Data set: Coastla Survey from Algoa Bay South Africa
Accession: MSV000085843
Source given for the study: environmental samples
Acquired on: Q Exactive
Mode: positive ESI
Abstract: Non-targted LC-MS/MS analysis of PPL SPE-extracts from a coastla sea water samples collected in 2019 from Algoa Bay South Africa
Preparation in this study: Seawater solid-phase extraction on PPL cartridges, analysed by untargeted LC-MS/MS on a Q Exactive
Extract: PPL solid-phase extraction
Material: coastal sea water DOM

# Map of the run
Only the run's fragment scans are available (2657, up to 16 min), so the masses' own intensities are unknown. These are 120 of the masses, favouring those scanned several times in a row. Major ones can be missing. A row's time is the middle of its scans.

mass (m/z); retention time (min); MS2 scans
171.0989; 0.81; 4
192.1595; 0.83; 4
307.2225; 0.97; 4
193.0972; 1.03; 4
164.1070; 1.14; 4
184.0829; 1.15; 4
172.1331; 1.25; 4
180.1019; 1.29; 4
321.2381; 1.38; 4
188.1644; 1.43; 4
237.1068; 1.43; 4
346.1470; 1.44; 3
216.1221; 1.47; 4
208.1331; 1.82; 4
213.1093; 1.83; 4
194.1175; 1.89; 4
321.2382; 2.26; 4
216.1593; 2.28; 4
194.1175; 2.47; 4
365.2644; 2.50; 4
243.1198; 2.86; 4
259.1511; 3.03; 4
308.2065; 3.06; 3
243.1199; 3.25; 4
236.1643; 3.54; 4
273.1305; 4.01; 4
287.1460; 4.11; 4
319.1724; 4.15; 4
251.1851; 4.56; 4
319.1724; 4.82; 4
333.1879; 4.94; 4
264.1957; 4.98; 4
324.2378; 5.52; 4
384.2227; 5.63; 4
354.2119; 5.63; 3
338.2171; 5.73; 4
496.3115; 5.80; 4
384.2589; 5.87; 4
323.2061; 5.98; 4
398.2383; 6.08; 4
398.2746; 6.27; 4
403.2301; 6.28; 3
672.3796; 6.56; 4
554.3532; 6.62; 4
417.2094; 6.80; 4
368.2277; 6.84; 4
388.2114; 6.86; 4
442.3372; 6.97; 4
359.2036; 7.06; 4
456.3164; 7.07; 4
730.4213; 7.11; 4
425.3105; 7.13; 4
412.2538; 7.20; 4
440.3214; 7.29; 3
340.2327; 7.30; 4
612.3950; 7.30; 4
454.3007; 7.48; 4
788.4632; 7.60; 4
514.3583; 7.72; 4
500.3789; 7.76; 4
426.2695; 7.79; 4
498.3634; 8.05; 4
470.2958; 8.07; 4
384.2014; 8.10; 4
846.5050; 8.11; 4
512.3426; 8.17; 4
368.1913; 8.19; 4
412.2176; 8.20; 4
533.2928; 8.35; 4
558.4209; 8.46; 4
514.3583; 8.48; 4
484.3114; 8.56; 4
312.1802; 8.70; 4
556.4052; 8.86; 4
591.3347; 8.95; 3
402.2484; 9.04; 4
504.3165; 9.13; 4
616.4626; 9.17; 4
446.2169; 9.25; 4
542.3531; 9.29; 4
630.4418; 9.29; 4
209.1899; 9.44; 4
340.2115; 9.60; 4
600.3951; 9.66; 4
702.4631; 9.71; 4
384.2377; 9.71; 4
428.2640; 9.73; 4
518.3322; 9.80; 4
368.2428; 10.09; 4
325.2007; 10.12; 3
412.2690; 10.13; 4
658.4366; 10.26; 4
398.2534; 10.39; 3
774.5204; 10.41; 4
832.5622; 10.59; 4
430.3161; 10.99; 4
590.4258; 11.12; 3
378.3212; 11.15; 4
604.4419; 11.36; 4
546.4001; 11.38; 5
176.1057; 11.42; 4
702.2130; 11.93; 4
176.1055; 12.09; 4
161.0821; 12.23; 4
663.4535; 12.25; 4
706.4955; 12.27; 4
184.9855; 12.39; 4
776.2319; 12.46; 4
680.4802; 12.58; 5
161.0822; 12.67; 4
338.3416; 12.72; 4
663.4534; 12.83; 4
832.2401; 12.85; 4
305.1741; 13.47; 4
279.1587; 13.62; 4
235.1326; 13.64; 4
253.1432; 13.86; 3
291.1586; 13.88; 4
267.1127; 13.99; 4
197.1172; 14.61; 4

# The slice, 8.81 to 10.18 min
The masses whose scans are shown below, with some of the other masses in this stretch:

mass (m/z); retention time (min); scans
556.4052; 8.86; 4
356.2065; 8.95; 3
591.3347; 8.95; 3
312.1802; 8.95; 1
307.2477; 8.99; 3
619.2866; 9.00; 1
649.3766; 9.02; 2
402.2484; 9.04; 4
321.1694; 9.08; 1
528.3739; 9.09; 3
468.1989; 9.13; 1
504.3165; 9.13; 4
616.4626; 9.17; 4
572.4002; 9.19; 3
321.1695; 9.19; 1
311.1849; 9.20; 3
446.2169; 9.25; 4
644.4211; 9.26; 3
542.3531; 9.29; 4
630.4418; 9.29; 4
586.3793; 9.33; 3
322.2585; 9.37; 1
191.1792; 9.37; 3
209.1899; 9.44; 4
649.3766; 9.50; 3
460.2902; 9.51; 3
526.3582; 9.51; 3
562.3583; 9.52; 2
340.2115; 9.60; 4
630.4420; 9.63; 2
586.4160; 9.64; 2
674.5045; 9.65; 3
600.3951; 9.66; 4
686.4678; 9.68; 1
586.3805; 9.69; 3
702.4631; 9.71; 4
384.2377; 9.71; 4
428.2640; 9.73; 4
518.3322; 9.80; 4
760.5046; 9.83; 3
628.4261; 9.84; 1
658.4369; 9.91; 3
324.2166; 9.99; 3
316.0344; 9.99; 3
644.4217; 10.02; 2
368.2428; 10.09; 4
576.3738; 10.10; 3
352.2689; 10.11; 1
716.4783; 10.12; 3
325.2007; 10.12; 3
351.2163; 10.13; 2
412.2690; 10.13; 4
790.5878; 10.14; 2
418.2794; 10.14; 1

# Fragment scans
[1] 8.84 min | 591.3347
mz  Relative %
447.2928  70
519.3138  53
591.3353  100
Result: Tentative composition C27H52NaO12+. Confidence 0.68.
Peak formulas, by exact mass: 447.2928: C21H44NaO8+; 519.3138: C24H48NaO10+ (C3H4O2 lost); 591.3353: C27H52NaO12+ (precursor)

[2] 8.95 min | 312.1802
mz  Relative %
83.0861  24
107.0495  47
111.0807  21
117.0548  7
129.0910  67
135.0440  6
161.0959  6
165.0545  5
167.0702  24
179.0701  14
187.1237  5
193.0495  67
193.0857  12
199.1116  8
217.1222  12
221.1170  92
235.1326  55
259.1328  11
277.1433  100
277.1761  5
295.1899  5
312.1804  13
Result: Ion C16H26NO5+, likely [M+NH4]+ of C16H22O5; structure open. Confidence 0.90.
Peak formulas, by exact mass: 83.0861: C6H11+; 107.0495: C7H7O+; 111.0807: C7H11O+; 117.0548: C5H9O3+; 129.0910: C7H13O2+; 135.0440: C8H7O2+; 161.0959: C11H13O+; 165.0545: C9H9O3+; 167.0702: C9H11O3+; 179.0701: C10H11O3+; 193.0857: C11H13O3+; 199.1116: C14H15O+; 217.1222: C14H17O2+; 221.1170: C13H17O3+ (C3H9NO2 lost); 235.1326: C14H19O3+ (C2H7NO2 lost); 259.1328: C16H19O3+ (2 H2O + NH3 lost); 277.1433: C16H21O4+ (H2O + NH3 lost); 312.1804: C16H26NO5+ (precursor)

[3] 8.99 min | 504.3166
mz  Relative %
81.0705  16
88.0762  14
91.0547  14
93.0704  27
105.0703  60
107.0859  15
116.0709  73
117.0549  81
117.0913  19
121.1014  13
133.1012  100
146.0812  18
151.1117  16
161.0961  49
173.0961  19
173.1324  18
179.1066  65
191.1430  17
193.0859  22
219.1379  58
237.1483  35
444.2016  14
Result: Ion formula C25H46NO9+; adduct and structure open. Confidence 0.91.
Peak formulas, by exact mass: 81.0705: C6H9+; 91.0547: C7H7+; 93.0704: C7H9+; 105.0703: C8H9+; 107.0859: C8H11+; 117.0549: C5H9O3+; 117.0913: C6H13O2+; 121.1014: C9H13+; 133.1012: C10H13+; 151.1117: C10H15O+; 161.0961: C11H13O+; 173.0961: C12H13O+; 173.1324: C13H17+; 179.1066: C11H15O2+; 191.1430: C13H19O+; 193.0859: C11H13O3+; 219.1379: C14H19O2+; 237.1483: C14H21O3+

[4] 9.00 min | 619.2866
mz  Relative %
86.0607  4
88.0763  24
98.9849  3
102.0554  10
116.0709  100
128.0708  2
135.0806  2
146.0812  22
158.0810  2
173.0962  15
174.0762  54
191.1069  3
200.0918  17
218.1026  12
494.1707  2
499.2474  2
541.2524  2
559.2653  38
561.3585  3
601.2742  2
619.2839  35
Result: Formula candidates: C31H43N2O11+ 0.49. Precursor loses C2H4O2 to 559.2653. Small ions: 174.0762 C7H12NO4+, 146.0812 C6H12NO3+, 116.0709 C5H10NO2+, 102.0554 C4H8NO2+.

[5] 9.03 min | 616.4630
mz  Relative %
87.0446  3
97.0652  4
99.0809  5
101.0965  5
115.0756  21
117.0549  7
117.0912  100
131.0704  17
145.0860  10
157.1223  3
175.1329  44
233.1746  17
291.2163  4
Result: PPG (10), CC(O)COC(C)COC(C)COC(C)COC(C)COC(C)COC(C)COC(C)COC(C)COC(C)CO or a close isomer (C30H62O11, [M+NH4]+). Confidence 0.94. Likely class: Organooxygen compounds.
Structure candidates for C30H62O11 [M+NH4]+, most likely first: 48% PPG (10), CC(O)COC(C)COC(C)COC(C)COC(C)COC(C)COC(C)COC(C)COC(C)COC(C)CO; 10% CC(O)COC(C)COC(C)COC(C)COC(C)COCC(C)OCC(C)OCC(C)OCC(C)OCC(C)O; 42% other
Peak formulas, by exact mass: 99.0809: C6H11O+; 101.0965: C6H13O+; 115.0756: C6H11O2+; 117.0549: C5H9O3+; 117.0912: C6H13O2+; 131.0704: C6H11O3+; 145.0860: C7H13O3+; 175.1329: C9H19O3+; 233.1746: C12H25O4+

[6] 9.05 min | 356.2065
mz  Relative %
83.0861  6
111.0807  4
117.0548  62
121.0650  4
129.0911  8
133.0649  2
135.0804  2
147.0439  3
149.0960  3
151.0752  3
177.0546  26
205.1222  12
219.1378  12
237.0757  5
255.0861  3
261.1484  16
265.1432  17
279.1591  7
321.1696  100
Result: Ion C18H30NO6+, likely [M+NH4]+ of C18H26O6; structure open. Confidence 0.99.
Peak formulas, by exact mass: 83.0861: C6H11+; 111.0807: C7H11O+; 117.0548: C5H9O3+; 121.0650: C8H9O+; 129.0911: C7H13O2+; 177.0546: C10H9O3+; 205.1222: C13H17O2+; 219.1378: C14H19O2+; 261.1484: C16H21O3+; 265.1432: C15H21O4+ (C3H9NO2 lost); 279.1591: C16H23O4+ (C2H7NO2 lost); 321.1696: C18H25O5+ (H2O + NH3 lost)

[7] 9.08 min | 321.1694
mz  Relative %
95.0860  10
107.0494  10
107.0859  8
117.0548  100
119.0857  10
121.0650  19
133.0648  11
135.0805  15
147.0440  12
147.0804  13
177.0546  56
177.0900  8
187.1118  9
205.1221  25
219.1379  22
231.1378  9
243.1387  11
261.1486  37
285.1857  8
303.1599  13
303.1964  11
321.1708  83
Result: Ion formula C18H25O5+; adduct and structure open. Confidence 0.93.
Peak formulas, by exact mass: 95.0860: C7H11+; 107.0494: C7H7O+; 107.0859: C8H11+; 117.0548: C5H9O3+; 119.0857: C9H11+; 121.0650: C8H9O+; 133.0648: C9H9O+; 135.0805: C9H11O+; 147.0440: C9H7O2+; 147.0804: C10H11O+; 177.0546: C10H9O3+; 187.1118: C13H15O+; 205.1221: C13H17O2+; 219.1379: C14H19O2+; 231.1378: C15H19O2+ (C3H6O3 lost); 243.1387: C16H19O2+ (C2H6O3 lost); 261.1486: C16H21O3+ (C2H4O2 lost); 303.1599: C18H23O4+ (H2O lost); 321.1708: C18H25O5+ (precursor)

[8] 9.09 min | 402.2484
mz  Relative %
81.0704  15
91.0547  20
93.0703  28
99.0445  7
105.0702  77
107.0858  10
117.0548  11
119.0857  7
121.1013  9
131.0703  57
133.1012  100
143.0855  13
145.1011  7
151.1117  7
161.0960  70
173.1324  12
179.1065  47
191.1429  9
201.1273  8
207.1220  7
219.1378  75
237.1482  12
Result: Ion C20H36NO7+, likely [M+NH4]+ of C20H32O7; structure open. Confidence 0.97.
Peak formulas, by exact mass: 81.0704: C6H9+; 91.0547: C7H7+; 93.0703: C7H9+; 99.0445: C5H7O2+; 105.0702: C8H9+; 107.0858: C8H11+; 117.0548: C5H9O3+; 119.0857: C9H11+; 121.1013: C9H13+; 131.0703: C6H11O3+; 133.1012: C10H13+; 143.0855: C11H11+; 145.1011: C11H13+; 151.1117: C10H15O+; 161.0960: C11H13O+; 173.1324: C13H17+; 179.1065: C11H15O2+; 191.1429: C13H19O+; 201.1273: C14H17O+; 207.1220: C9H19O5+; 219.1378: C14H19O2+; 237.1482: C14H21O3+

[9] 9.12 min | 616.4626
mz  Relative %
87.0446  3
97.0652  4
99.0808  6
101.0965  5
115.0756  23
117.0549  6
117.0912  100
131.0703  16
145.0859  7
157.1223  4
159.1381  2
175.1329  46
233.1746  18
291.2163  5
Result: PPG (10), CC(O)COC(C)COC(C)COC(C)COC(C)COC(C)COC(C)COC(C)COC(C)COC(C)CO or a close isomer (C30H62O11, [M+NH4]+). Confidence 0.94. Likely class: Organooxygen compounds.
Structure candidates for C30H62O11 [M+NH4]+, most likely first: 48% PPG (10), CC(O)COC(C)COC(C)COC(C)COC(C)COC(C)COC(C)COC(C)COC(C)COC(C)CO; 10% CC(O)COC(C)COC(C)COC(C)COC(C)COCC(C)OCC(C)OCC(C)OCC(C)OCC(C)O; 42% other
Peak formulas, by exact mass: 97.0652: C6H9O+; 99.0808: C6H11O+; 101.0965: C6H13O+; 115.0756: C6H11O2+; 117.0549: C5H9O3+; 117.0912: C6H13O2+; 131.0703: C6H11O3+; 145.0859: C7H13O3+; 175.1329: C9H19O3+; 233.1746: C12H25O4+; 291.2163: C15H31O5+

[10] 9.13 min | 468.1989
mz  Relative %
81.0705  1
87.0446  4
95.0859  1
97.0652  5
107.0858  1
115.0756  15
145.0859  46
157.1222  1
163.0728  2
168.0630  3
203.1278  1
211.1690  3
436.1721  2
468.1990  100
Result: Ion C24H31NNaO7+, likely [M+Na]+ of C24H31NO7; structure open. This ion alone may not settle the call. Confidence 0.81.
Peak formulas, by exact mass: 87.0446: C4H7O2+; 97.0652: C6H9O+; 115.0756: C6H11O2+; 145.0859: C7H13O3+; 163.0728: C8H12NaO2+; 168.0630: C6H11NNaO3+; 211.1690: C13H23O2+; 436.1721: C23H27NNaO6+ (CH4O lost); 468.1990: C24H31NNaO7+ (precursor)

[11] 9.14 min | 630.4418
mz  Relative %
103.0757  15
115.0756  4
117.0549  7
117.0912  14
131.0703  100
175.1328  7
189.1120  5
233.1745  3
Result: Ion C30H64NO12+, likely [M+NH4]+ of C30H60O12; structure open. Confidence 0.96.
Structure candidates for C30H60O12 [M+NH4]+, most likely first: 9% CC(O)COC(C)COC(C)COC(C)COC(C)COC(C)COC(C)COC(C)COC(C)COC(C)C(=O)O (in silico); 6% CC(O)COC(C)COC(C)COC(C)COC(C)COC(C)COC(C)COC(C)COC(C)COCCC(=O)O; 85% other
Peak formulas, by exact mass: 103.0757: C5H11O2+; 117.0549: C5H9O3+; 117.0912: C6H13O2+; 131.0703: C6H11O3+; 175.1328: C9H19O3+; 189.1120: C9H17O4+

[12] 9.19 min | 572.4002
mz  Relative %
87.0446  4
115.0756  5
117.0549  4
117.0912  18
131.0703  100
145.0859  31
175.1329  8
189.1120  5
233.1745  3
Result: Ion C27H58NO11+, likely [M+NH4]+ of C27H54O11; structure open. Confidence 0.98.
Peak formulas, by exact mass: 87.0446: C4H7O2+; 115.0756: C6H11O2+; 117.0549: C5H9O3+; 117.0912: C6H13O2+; 131.0703: C6H11O3+; 145.0859: C7H13O3+; 175.1329: C9H19O3+; 189.1120: C9H17O4+

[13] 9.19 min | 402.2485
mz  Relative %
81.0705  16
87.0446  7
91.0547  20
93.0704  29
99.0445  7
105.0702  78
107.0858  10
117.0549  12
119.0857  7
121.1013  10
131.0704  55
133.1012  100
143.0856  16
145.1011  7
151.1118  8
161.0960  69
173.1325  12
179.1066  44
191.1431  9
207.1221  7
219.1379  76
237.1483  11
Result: Ion C20H36NO7+, likely [M+NH4]+ of C20H32O7; structure open. Confidence 0.97.
Peak formulas, by exact mass: 81.0705: C6H9+; 87.0446: C4H7O2+; 91.0547: C7H7+; 93.0704: C7H9+; 99.0445: C5H7O2+; 105.0702: C8H9+; 107.0858: C8H11+; 117.0549: C5H9O3+; 119.0857: C9H11+; 121.1013: C9H13+; 131.0704: C6H11O3+; 133.1012: C10H13+; 143.0856: C11H11+; 145.1011: C11H13+; 151.1118: C10H15O+; 161.0960: C11H13O+; 173.1325: C13H17+; 179.1066: C11H15O2+; 191.1431: C13H19O+; 207.1221: C9H19O5+; 219.1379: C14H19O2+; 237.1483: C14H21O3+

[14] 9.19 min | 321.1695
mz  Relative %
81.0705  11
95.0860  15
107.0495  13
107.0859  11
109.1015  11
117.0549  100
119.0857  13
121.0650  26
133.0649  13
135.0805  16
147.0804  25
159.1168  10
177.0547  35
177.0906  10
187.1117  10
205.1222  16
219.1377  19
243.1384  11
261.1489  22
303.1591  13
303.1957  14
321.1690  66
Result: Ion formula C18H25O5+; adduct and structure open. Confidence 0.98.
Peak formulas, by exact mass: 81.0705: C6H9+; 95.0860: C7H11+; 107.0495: C7H7O+; 107.0859: C8H11+; 109.1015: C8H13+; 117.0549: C5H9O3+; 119.0857: C9H11+; 121.0650: C8H9O+; 133.0649: C9H9O+; 135.0805: C9H11O+; 147.0804: C10H11O+; 159.1168: C12H15+; 177.0547: C10H9O3+; 177.0906: C11H13O2+; 187.1117: C13H15O+; 205.1222: C13H17O2+; 219.1377: C14H19O2+; 243.1384: C16H19O2+ (C2H6O3 lost); 261.1489: C16H21O3+ (C2H4O2 lost); 303.1591: C18H23O4+ (H2O lost); 321.1690: C18H25O5+ (precursor)

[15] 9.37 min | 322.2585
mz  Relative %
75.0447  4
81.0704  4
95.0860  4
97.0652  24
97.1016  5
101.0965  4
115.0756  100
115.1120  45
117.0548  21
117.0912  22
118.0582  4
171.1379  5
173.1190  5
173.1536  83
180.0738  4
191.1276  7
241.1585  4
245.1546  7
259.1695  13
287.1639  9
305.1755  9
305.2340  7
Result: Ion C16H36NO5+, likely [M+NH4]+ of C16H32O5; structure open. Confidence 0.88.
Peak formulas, by exact mass: 75.0447: C3H7O2+; 95.0860: C7H11+; 97.0652: C6H9O+; 97.1016: C7H13+; 101.0965: C6H13O+; 115.0756: C6H11O2+; 115.1120: C7H15O+; 117.0548: C5H9O3+; 117.0912: C6H13O2+; 171.1379: C10H19O2+; 173.1536: C10H21O2+; 191.1276: C9H19O4+

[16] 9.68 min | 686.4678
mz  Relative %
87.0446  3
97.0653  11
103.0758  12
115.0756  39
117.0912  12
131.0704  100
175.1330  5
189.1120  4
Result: Tentative composition C33H68NO13+. Confidence 0.68.
Peak formulas, by exact mass: 97.0653: C6H9O+; 103.0758: C5H11O2+; 115.0756: C6H11O2+; 117.0912: C6H13O2+; 131.0704: C6H11O3+; 175.1330: C9H19O3+

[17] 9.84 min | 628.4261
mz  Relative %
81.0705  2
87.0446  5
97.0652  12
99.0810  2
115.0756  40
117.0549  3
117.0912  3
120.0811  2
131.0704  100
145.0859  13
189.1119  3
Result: Ion C30H62NO12+, likely [M+NH4]+ of C30H58O12; structure open. Confidence 0.73.
Peak formulas, by exact mass: 87.0446: C4H7O2+; 97.0652: C6H9O+; 115.0756: C6H11O2+; 131.0704: C6H11O3+; 145.0859: C7H13O3+

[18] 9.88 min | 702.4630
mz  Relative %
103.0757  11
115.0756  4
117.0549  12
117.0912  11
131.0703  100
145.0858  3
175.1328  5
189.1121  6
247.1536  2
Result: Ion C33H68NO14+, likely [M+NH4]+ of C33H64O14; structure open. Confidence 0.90. Likely class: Carboxylic acids and derivatives.
Peak formulas, by exact mass: 103.0757: C5H11O2+; 117.0549: C5H9O3+; 117.0912: C6H13O2+; 131.0703: C6H11O3+; 175.1328: C9H19O3+; 189.1121: C9H17O4+

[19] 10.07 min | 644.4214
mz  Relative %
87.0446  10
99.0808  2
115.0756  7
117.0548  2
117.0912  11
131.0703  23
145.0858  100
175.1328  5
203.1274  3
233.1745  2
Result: Ion C30H62NO13+, likely [M+NH4]+ of C30H58O13; structure open. Confidence 0.95.
Peak formulas, by exact mass: 87.0446: C4H7O2+; 115.0756: C6H11O2+; 117.0912: C6H13O2+; 131.0703: C6H11O3+; 145.0858: C7H13O3+; 175.1328: C9H19O3+

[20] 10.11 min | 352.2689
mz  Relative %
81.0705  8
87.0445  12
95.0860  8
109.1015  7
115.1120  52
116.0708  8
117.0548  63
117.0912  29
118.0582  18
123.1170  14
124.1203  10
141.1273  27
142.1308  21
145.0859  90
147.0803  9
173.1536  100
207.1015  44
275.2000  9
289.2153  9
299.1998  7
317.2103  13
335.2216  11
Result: Ion C17H38NO6+, likely [M+NH4]+ of C17H34O6; structure open. Confidence 0.99.
Peak formulas, by exact mass: 81.0705: C6H9+; 87.0445: C4H7O2+; 95.0860: C7H11+; 109.1015: C8H13+; 115.1120: C7H15O+; 117.0548: C5H9O3+; 117.0912: C6H13O2+; 123.1170: C9H15+; 141.1273: C9H17O+; 145.0859: C7H13O3+; 147.0803: C10H11O+; 173.1536: C10H21O2+

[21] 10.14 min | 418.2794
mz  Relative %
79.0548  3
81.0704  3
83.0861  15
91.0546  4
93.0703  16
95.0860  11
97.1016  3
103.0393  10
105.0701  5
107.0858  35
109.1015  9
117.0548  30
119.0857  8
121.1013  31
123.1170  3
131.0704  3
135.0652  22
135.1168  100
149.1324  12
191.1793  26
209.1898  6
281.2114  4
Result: Ion C21H40NO7+, likely [M+NH4]+ of C21H36O7; structure open. Confidence 0.98.
Peak formulas, by exact mass: 83.0861: C6H11+; 93.0703: C7H9+; 95.0860: C7H11+; 103.0393: C4H7O3+; 105.0701: C8H9+; 107.0858: C8H11+; 109.1015: C8H13+; 117.0548: C5H9O3+; 119.0857: C9H11+; 121.1013: C9H13+; 135.0652: C5H11O4+; 135.1168: C10H15+; 149.1324: C11H17+; 191.1793: C14H23+; 209.1898: C14H25O+

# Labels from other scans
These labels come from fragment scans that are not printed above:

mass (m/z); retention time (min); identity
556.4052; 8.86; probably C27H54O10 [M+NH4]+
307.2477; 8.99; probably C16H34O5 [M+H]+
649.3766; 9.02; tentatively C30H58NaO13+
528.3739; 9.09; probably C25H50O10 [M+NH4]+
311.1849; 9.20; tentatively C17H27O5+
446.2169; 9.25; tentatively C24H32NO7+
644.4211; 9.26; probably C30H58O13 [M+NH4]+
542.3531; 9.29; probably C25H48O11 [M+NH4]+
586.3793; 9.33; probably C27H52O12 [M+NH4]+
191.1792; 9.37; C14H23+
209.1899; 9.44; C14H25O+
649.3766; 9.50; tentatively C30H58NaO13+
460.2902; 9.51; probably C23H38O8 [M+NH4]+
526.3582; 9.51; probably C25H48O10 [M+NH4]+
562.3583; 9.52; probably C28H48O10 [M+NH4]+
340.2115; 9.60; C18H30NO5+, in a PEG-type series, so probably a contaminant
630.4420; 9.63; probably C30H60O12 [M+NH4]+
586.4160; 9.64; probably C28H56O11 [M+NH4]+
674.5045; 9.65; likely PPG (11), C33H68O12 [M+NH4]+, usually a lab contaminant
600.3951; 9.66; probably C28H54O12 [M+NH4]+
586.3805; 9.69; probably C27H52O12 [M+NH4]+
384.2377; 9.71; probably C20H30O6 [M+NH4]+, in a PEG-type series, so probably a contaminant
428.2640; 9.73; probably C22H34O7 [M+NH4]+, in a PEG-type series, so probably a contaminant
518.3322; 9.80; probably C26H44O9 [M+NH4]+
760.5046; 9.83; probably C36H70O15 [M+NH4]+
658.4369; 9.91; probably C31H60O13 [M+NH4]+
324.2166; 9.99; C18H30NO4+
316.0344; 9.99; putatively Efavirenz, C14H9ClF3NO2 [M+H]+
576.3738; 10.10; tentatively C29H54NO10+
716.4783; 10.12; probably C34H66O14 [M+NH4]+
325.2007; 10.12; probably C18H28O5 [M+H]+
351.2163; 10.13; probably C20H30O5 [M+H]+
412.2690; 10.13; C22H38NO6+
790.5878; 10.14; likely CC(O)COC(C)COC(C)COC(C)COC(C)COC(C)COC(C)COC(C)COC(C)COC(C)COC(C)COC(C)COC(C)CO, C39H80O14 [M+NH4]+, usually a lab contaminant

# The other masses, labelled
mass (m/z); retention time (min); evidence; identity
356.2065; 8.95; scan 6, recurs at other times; probably C18H26O6 [M+NH4]+ (perhaps background, or a peak's tail)
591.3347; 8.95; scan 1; tentatively C27H52NaO12+
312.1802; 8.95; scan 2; probably C16H22O5 [M+NH4]+
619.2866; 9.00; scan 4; not assigned
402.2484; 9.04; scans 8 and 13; probably C20H32O7 [M+NH4]+
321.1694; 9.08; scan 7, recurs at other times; C18H25O5+ (perhaps background, or a peak's tail)
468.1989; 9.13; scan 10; probably C24H31NO7 [M+Na]+
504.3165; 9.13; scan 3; C25H46NO9+
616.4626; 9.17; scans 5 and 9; PPG (10) or an isomer, C30H62O11 [M+NH4]+, usually a lab contaminant
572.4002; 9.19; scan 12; probably C27H54O11 [M+NH4]+
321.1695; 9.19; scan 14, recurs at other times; C18H25O5+ (perhaps background, or a peak's tail)
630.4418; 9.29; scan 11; probably C30H60O12 [M+NH4]+
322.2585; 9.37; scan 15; probably C16H32O5 [M+NH4]+
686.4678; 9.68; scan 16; tentatively C33H68NO13+
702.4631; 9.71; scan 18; probably C33H64O14 [M+NH4]+
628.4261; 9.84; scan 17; probably C30H58O12 [M+NH4]+
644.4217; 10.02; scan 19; probably C30H58O13 [M+NH4]+
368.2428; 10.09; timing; probably [M+NH4]+ of the molecule that gives 351.2163 (C20H30O5)
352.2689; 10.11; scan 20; probably C17H34O6 [M+NH4]+
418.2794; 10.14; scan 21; probably C21H36O7 [M+NH4]+

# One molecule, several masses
- At 10.13 min, 2 masses probably come from one molecule, C20H30O5: 351.2163 [M+H]+ and 368.2428 [M+NH4]+.